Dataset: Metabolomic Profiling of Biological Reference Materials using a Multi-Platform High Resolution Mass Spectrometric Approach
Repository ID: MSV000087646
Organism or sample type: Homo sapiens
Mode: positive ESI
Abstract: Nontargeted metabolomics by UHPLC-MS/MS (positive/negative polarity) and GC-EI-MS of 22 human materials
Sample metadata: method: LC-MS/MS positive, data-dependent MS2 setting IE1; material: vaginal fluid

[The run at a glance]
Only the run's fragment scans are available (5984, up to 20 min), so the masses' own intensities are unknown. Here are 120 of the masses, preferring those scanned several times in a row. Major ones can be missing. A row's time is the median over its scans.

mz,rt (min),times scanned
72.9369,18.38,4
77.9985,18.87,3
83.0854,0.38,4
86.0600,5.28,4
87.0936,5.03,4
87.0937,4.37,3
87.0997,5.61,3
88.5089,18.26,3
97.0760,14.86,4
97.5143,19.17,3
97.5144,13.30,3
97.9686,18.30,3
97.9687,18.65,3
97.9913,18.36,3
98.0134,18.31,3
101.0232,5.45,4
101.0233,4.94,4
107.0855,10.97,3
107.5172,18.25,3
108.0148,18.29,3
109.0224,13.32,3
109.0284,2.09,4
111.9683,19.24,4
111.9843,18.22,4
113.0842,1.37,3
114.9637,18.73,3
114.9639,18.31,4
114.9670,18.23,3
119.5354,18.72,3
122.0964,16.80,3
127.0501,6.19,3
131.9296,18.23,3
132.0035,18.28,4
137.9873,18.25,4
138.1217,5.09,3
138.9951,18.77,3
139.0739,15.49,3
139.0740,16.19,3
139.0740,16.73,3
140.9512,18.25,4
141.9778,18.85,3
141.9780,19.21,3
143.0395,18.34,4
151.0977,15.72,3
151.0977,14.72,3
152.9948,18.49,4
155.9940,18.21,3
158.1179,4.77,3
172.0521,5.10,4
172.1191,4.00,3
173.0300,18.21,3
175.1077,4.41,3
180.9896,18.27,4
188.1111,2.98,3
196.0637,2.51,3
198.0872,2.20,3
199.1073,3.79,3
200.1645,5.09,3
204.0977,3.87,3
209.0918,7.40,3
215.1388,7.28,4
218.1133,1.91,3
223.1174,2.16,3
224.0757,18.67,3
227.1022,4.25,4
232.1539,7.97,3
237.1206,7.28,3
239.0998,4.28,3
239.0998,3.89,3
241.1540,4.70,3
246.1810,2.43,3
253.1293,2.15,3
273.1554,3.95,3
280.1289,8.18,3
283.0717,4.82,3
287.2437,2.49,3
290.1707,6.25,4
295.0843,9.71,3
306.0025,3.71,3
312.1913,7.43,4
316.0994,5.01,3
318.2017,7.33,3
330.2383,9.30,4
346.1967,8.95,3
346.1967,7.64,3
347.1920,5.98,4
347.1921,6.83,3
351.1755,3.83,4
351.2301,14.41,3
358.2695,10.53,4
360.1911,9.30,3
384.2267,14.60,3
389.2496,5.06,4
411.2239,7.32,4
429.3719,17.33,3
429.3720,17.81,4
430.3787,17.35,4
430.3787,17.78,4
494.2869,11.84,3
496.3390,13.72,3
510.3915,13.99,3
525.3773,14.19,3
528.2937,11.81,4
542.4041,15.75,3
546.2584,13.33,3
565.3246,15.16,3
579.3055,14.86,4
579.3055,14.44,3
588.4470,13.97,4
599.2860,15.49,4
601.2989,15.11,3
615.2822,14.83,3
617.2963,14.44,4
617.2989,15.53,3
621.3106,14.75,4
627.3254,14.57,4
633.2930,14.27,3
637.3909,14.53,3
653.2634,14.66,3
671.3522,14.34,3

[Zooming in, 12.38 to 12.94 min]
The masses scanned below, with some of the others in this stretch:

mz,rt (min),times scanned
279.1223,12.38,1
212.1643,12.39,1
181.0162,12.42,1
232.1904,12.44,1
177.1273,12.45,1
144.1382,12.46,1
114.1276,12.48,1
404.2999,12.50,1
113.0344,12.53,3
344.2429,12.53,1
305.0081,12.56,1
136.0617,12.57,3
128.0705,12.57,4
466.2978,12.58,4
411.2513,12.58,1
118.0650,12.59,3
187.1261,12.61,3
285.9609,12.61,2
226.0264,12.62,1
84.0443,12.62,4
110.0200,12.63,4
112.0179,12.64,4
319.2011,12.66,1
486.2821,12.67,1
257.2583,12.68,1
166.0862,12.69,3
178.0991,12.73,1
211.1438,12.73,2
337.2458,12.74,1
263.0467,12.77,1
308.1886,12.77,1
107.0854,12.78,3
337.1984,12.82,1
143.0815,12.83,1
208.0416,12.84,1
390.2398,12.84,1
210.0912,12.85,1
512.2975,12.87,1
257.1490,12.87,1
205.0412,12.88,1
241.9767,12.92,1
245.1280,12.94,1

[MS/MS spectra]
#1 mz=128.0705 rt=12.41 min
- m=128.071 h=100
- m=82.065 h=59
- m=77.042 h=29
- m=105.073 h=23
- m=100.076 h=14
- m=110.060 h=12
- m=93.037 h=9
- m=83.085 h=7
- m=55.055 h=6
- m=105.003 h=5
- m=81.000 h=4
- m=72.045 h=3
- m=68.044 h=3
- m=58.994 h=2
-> Losses from the precursor: H2O to 110.060, CO to 100.076, CH2O2 to 82.065. By mass alone: 110.060 C6H8NO+, 100.076 C5H10NO+, 82.065 C5H8N+, 55.055 C4H7+. No formula scored well. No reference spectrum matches.

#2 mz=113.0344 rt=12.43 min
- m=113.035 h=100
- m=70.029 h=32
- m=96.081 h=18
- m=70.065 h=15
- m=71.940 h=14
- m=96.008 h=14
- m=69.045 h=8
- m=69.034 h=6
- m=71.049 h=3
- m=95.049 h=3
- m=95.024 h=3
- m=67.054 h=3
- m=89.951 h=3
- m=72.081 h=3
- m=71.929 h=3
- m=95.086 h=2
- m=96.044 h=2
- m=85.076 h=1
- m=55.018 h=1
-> Tentatively Uracil, O=c1cc[nH]c(=O)[nH]1 (C4H4N2O2, [M+H]+).

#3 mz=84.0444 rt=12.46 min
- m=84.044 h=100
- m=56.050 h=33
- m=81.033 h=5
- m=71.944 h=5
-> C4H6NO+; most likely C4H5NO as [M+H]+. No structure assigned. Confidence 0.91.
Fragment ions: m/z 56.050 C3H6N+ loss of CO; m/z 84.044 C4H6NO+ precursor
Structure candidates for C4H5NO [M+H]+, most likely first: 3-methylideneazetidin-2-one, C=C1CNC1=O: 6%; allyl isocyanate, C=CCN=C=O: 4%; not listed: 90%

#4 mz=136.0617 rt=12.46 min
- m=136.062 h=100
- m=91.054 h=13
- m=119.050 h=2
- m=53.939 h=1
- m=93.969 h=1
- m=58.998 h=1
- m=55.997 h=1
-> Best ion formula, uncertain: C5H6N5+.

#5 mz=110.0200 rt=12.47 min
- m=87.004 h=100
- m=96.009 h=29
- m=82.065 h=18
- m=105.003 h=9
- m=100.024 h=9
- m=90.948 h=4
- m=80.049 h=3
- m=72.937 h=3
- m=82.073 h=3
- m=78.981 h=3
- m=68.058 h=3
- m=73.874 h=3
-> Likely inorganic or metal-containing ion. This scan alone may not settle the call. Confidence 0.90.

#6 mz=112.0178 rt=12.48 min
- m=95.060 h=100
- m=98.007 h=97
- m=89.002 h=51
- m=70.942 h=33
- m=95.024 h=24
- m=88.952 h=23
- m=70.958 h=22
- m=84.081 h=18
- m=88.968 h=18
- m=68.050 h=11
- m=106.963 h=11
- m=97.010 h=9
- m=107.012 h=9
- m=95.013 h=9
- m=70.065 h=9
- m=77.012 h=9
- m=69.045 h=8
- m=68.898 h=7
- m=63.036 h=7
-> No formula scored well. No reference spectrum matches.

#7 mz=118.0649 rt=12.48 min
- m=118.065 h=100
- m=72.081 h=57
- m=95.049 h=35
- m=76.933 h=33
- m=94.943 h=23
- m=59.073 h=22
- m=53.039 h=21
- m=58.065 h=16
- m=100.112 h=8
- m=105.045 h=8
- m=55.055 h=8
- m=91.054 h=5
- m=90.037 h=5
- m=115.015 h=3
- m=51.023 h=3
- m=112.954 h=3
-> Composition C8H8N+; not identified further.

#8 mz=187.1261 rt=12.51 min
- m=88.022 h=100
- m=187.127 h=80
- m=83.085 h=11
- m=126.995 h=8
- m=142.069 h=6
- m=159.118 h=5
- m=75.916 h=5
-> Likely 3-cyclohexyl-1,1-dimethylthiourea, CN(C)C(=S)NC1CCCCC1 (C9H18N2S, [M+H]+). Confidence 0.74.
Fragment ions: m/z 83.085 C6H11+ (piece *C1CCCCC1); m/z 88.022 C3H6NS+ loss of C6H13N; m/z 142.069 C7H12NS+ loss of C2H7N; m/z 187.127 C9H19N2S+ precursor
Structure candidates for C9H18N2S [M+H]+, most likely first: 3-cyclohexyl-1,1-dimethylthiourea, CN(C)C(=S)NC1CCCCC1: 74%; not listed: 26%

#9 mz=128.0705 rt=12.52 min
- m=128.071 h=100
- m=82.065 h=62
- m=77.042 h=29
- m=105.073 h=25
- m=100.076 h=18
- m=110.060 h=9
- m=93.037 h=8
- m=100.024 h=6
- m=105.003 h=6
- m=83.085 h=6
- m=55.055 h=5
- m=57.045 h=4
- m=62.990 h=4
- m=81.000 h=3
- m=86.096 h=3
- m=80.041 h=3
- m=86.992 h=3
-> Composition C6H10NO2+; not identified further. Confidence 1.00.
Fragment ions: m/z 55.055 C4H7+ loss of C2H3NO2; m/z 82.065 C5H8N+ loss of CH2O2; m/z 100.076 C5H10NO+ loss of CO; m/z 110.060 C6H8NO+ loss of H2O; m/z 128.071 C6H10NO2+ precursor

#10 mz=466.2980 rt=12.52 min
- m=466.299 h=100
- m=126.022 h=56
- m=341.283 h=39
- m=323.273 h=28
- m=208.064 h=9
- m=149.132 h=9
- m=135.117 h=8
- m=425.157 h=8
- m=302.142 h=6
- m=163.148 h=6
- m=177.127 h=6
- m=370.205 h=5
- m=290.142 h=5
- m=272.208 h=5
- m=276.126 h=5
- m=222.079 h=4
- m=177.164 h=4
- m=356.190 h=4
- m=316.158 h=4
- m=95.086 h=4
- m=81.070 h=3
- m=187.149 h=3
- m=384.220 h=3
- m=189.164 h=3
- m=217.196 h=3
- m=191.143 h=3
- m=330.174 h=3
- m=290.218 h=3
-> C26H45NO5S, seen as [M+H-H2O]+. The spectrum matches Taurolithocholic acid, CC(CCC(=O)NCCS(=O)(=O)O)C1CCC2C3CCC4CC(O)CCC4(C)C3CCC12C (MSI level 2). Compound class: Steroids and steroid derivatives.
Fragment ions: m/z 81.070 C6H9+; m/z 95.086 C7H11+; m/z 126.022 C2H8NO3S+; m/z 135.117 C10H15+; m/z 149.132 C11H17+; m/z 163.148 C12H19+; m/z 177.127 C12H17O+; m/z 177.164 C13H21+; m/z 187.149 C14H19+; m/z 189.164 C14H21+; m/z 191.143 C13H19O+; m/z 208.064 C7H14NO4S+ (piece *C(C)CCC(=O)NCCS(=O)(=O)O); m/z 217.196 C16H25+; m/z 222.079 C8H16NO4S+; m/z 276.126 C12H22NO4S+ loss of C14H22; m/z 290.142 C13H24NO4S+ loss of C13H20; m/z 302.142 C14H24NO4S+ loss of C12H20; m/z 316.158 C15H26NO4S+ loss of C11H18; m/z 323.273 C24H35+; m/z 330.174 C16H28NO4S+ loss of C10H16; m/z 341.283 C24H37O+ loss of C2H7NO3S; m/z 356.190 C18H30NO4S+ loss of C8H14; m/z 370.205 C19H32NO4S+ loss of C7H12; m/z 384.220 C20H34NO4S+ loss of C6H10; m/z 466.299 C26H44NO4S+ precursor

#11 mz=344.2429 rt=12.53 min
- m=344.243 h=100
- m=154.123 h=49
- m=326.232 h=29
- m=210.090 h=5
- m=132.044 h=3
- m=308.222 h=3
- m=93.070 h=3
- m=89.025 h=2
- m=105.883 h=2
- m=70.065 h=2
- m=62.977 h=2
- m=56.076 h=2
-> C18H34NO5+; most likely C18H33NO5 as [M+H]+. No structure assigned. Confidence 0.95.
Fragment ions: m/z 93.070 C7H9+; m/z 132.044 C8H6NO+; m/z 154.123 C9H16NO+ loss of C9H18O4; m/z 308.222 C18H30NO3+ loss of 2 H2O; m/z 326.232 C18H32NO4+ loss of H2O; m/z 344.243 C18H34NO5+ precursor

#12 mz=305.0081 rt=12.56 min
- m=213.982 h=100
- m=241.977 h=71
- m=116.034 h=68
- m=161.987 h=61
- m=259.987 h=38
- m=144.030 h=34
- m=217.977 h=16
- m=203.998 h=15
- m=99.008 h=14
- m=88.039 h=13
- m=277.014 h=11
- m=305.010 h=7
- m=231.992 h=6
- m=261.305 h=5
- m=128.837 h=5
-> Losses from the precursor: CO to 277.014, CH3NO to 259.987. By mass alone: 144.030 C5H6NO4+, 116.034 C4H6NO3+, 99.008 C4H3O3+, 88.039 C3H6NO2+. Tentative formulas, best first: C9H11N2O6P2+ 0.10. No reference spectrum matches.

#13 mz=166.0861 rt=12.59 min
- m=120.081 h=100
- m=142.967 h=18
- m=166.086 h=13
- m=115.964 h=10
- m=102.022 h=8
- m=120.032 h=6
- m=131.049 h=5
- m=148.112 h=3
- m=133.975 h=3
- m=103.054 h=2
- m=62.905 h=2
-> C9H12NO2+; most likely C9H11NO2 as [M+H]+. No structure assigned. Confidence 0.96. Class: Carboxylic acids and derivatives.
Fragment ions: m/z 120.081 C8H10N+ loss of CH2O2; m/z 131.049 C9H7O+ loss of H2O + NH3; m/z 166.086 C9H12NO2+ precursor
Structure candidates for C9H11NO2 [M+H]+, most likely first: Phenylalanine, NC(Cc1ccccc1)C(=O)O: 46%; not listed: 54%

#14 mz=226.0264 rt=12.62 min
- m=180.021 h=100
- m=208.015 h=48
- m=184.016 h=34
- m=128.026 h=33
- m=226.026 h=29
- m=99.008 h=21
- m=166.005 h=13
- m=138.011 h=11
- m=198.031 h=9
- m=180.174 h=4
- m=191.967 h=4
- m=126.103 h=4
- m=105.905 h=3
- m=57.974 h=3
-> Composition C10H9ClNO3+; not identified further. Confidence 0.99.
Fragment ions: m/z 99.008 C4H3O3+ loss of C6H6ClN; m/z 128.026 C6H7ClN+ loss of C4H2O3; m/z 138.011 C7H5ClN+ loss of C3H4O3; m/z 166.005 C8H5ClNO+ loss of C2H4O2; m/z 180.021 C9H7ClNO+ loss of CH2O2; m/z 184.016 C8H7ClNO2+ loss of C2H2O; m/z 198.031 C9H9ClNO2+ loss of CO; m/z 208.015 C10H7ClNO2+ loss of H2O; m/z 226.026 C10H9ClNO3+ precursor

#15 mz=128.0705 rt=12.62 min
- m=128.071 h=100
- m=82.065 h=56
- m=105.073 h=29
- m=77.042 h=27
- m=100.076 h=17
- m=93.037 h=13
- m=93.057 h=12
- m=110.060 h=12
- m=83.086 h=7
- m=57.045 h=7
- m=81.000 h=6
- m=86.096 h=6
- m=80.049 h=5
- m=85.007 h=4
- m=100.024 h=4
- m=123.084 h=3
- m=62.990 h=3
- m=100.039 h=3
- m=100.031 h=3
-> Composition C6H10NO2+; not identified further. Confidence 1.00.
Fragment ions: m/z 80.049 C5H6N+ loss of CH4O2; m/z 82.065 C5H8N+ loss of CH2O2; m/z 93.057 C6H7N+•; m/z 100.039 C4H6NO2+ loss of C2H4; m/z 100.076 C5H10NO+ loss of CO; m/z 110.060 C6H8NO+ loss of H2O; m/z 128.071 C6H10NO2+ precursor

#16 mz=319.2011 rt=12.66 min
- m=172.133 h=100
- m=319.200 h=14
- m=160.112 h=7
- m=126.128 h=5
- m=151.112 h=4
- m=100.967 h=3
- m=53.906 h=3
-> Formula only (level 4): C18H26N2O3, [M+H]+.
Fragment ions: m/z 126.128 C8H16N+ loss of C10H11NO3; m/z 151.112 C10H15O+ loss of C8H12N2O2; m/z 160.112 C11H14N+ loss of C7H13NO3; m/z 172.133 C9H18NO2+ loss of C9H9NO; m/z 319.200 C18H27N2O3+ precursor

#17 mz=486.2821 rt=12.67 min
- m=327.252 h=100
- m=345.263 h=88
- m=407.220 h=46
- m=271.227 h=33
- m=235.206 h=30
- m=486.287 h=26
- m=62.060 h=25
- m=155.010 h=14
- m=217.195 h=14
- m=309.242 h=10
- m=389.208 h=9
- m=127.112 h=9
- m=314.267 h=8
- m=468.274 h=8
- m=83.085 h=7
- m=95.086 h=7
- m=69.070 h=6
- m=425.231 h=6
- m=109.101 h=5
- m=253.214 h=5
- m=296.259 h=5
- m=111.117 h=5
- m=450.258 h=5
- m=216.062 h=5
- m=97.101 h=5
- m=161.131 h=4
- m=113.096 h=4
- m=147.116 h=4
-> C26H41NNaO6+; most likely C26H41NO6 as [M+Na]+. No structure assigned. Confidence 0.86. Class: Steroids and steroid derivatives. Another ion of the same compound would help confirm this.
Fragment ions: m/z 62.060 C2H8NO+; m/z 69.070 C5H9+; m/z 83.085 C6H11+; m/z 95.086 C7H11+; m/z 97.101 C7H13+; m/z 109.101 C8H13+; m/z 111.117 C8H15+; m/z 113.096 C7H13O+; m/z 127.112 C8H15O+; m/z 147.116 C11H15+; m/z 217.195 C16H25+; m/z 235.206 C16H27O+; m/z 253.214 C14H30NaO2+; m/z 271.227 C16H31O3+; m/z 296.259 C18H34NO2+ loss of C8H7NaO4; m/z 309.242 C19H33O3+ loss of C7H8NNaO3; m/z 327.252 C19H35O4+ loss of C7H6NNaO2; m/z 345.263 C19H37O5+ loss of C7H4NNaO; m/z 425.231 C24H34NaO5+ loss of C2H7NO; m/z 486.287 C26H41NNaO6+ precursor

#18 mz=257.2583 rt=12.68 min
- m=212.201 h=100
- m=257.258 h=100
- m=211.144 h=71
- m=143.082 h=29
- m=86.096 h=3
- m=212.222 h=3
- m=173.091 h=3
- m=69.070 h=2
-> C15H33N2O+; most likely C15H32N2O as [M+H]+. No structure assigned.

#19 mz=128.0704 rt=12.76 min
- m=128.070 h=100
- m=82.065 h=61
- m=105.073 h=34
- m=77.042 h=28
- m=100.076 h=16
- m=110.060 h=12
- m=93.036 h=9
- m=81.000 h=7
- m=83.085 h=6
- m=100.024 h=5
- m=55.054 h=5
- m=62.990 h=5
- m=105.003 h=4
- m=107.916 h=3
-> Composition C6H10NO2+; not identified further. Confidence 1.00.
Fragment ions: m/z 55.054 C4H7+ loss of C2H3NO2; m/z 82.065 C5H8N+ loss of CH2O2; m/z 100.076 C5H10NO+ loss of CO; m/z 110.060 C6H8NO+ loss of H2O; m/z 128.070 C6H10NO2+ precursor

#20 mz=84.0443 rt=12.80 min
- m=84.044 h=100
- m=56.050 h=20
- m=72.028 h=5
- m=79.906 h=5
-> C4H6NO+; most likely C4H5NO as [M+H]+. No structure assigned. Confidence 0.90.
Fragment ions: m/z 56.050 C3H6N+ loss of CO; m/z 84.044 C4H6NO+ precursor
Structure candidates for C4H5NO [M+H]+, most likely first: 3-methylideneazetidin-2-one, C=C1CNC1=O: 7%; allyl isocyanate, C=CCN=C=O: 4%; 3-ethenylaziridin-2-one, C=CC1NC1=O: 4%; not listed: 85%

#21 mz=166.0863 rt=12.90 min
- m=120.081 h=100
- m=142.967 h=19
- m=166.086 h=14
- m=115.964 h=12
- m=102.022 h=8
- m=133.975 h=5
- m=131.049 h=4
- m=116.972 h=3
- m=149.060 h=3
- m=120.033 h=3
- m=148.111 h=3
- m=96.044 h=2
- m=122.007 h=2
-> Likely Phenylalanine, NC(Cc1ccccc1)C(=O)O (C9H11NO2, [M+H]+). Confidence 0.83. Class: Carboxylic acids and derivatives. This scan alone may not settle the call.
Fragment ions: m/z 120.081 C8H10N+ phenylalanine immonium; m/z 131.049 C9H7O+ loss of H2O + NH3; m/z 166.086 C9H12NO2+ precursor
Structure candidates for C9H11NO2 [M+H]+, most likely first: Phenylalanine, NC(Cc1ccccc1)C(=O)O: 83%; not listed: 17%

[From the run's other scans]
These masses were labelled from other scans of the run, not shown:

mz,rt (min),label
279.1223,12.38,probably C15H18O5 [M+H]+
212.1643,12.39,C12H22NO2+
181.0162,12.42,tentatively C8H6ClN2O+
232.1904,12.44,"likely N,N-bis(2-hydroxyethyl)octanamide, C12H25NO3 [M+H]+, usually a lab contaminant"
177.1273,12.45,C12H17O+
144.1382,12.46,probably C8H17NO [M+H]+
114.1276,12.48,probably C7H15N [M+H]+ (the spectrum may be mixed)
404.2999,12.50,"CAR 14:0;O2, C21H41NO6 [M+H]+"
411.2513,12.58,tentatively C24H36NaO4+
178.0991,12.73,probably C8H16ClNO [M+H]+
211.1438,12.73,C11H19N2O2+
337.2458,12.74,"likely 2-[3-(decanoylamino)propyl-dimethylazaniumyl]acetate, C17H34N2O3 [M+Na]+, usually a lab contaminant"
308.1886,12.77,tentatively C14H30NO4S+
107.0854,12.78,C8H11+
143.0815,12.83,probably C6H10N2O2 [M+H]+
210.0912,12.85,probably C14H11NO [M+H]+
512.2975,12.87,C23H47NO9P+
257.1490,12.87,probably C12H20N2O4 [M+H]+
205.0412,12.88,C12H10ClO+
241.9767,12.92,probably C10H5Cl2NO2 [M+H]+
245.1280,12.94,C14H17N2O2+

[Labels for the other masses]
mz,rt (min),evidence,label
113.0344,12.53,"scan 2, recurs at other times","tentatively Uracil, C4H4N2O2 [M+H]+ (perhaps background, or a peak's tail)"
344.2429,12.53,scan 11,probably C18H33NO5 [M+H]+
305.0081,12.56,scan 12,unlabelled
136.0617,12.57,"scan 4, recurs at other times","tentatively C5H6N5+ (perhaps background, or a peak's tail)"
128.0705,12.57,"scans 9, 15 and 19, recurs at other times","C6H10NO2+ (perhaps background, or a peak's tail)"
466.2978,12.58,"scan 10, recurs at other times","putatively Taurolithocholic acid, C26H45NO5S [M+H-H2O]+ (perhaps background, or a peak's tail)"
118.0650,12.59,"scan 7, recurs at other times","probably C8H8N+ (perhaps background, or a peak's tail)"
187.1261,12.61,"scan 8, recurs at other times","likely 3-cyclohexyl-1,1-dimethylthiourea, C9H18N2S [M+H]+ (perhaps background, or a peak's tail)"
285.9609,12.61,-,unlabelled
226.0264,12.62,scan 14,C10H9ClNO3+
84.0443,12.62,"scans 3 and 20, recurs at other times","probably C4H5NO [M+H]+ (perhaps background, or a peak's tail)"
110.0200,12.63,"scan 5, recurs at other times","probably an inorganic or metal-containing ion (perhaps background, or a peak's tail)"
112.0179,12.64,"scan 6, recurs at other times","unlabelled (perhaps background, or a peak's tail)"
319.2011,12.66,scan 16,probably C18H26N2O3 [M+H]+
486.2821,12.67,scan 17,probably C26H41NO6 [M+Na]+
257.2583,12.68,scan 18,probably C15H32N2O [M+H]+
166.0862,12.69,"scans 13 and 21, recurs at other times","likely Phenylalanine, C9H11NO2 [M+H]+ (perhaps background, or a peak's tail)"
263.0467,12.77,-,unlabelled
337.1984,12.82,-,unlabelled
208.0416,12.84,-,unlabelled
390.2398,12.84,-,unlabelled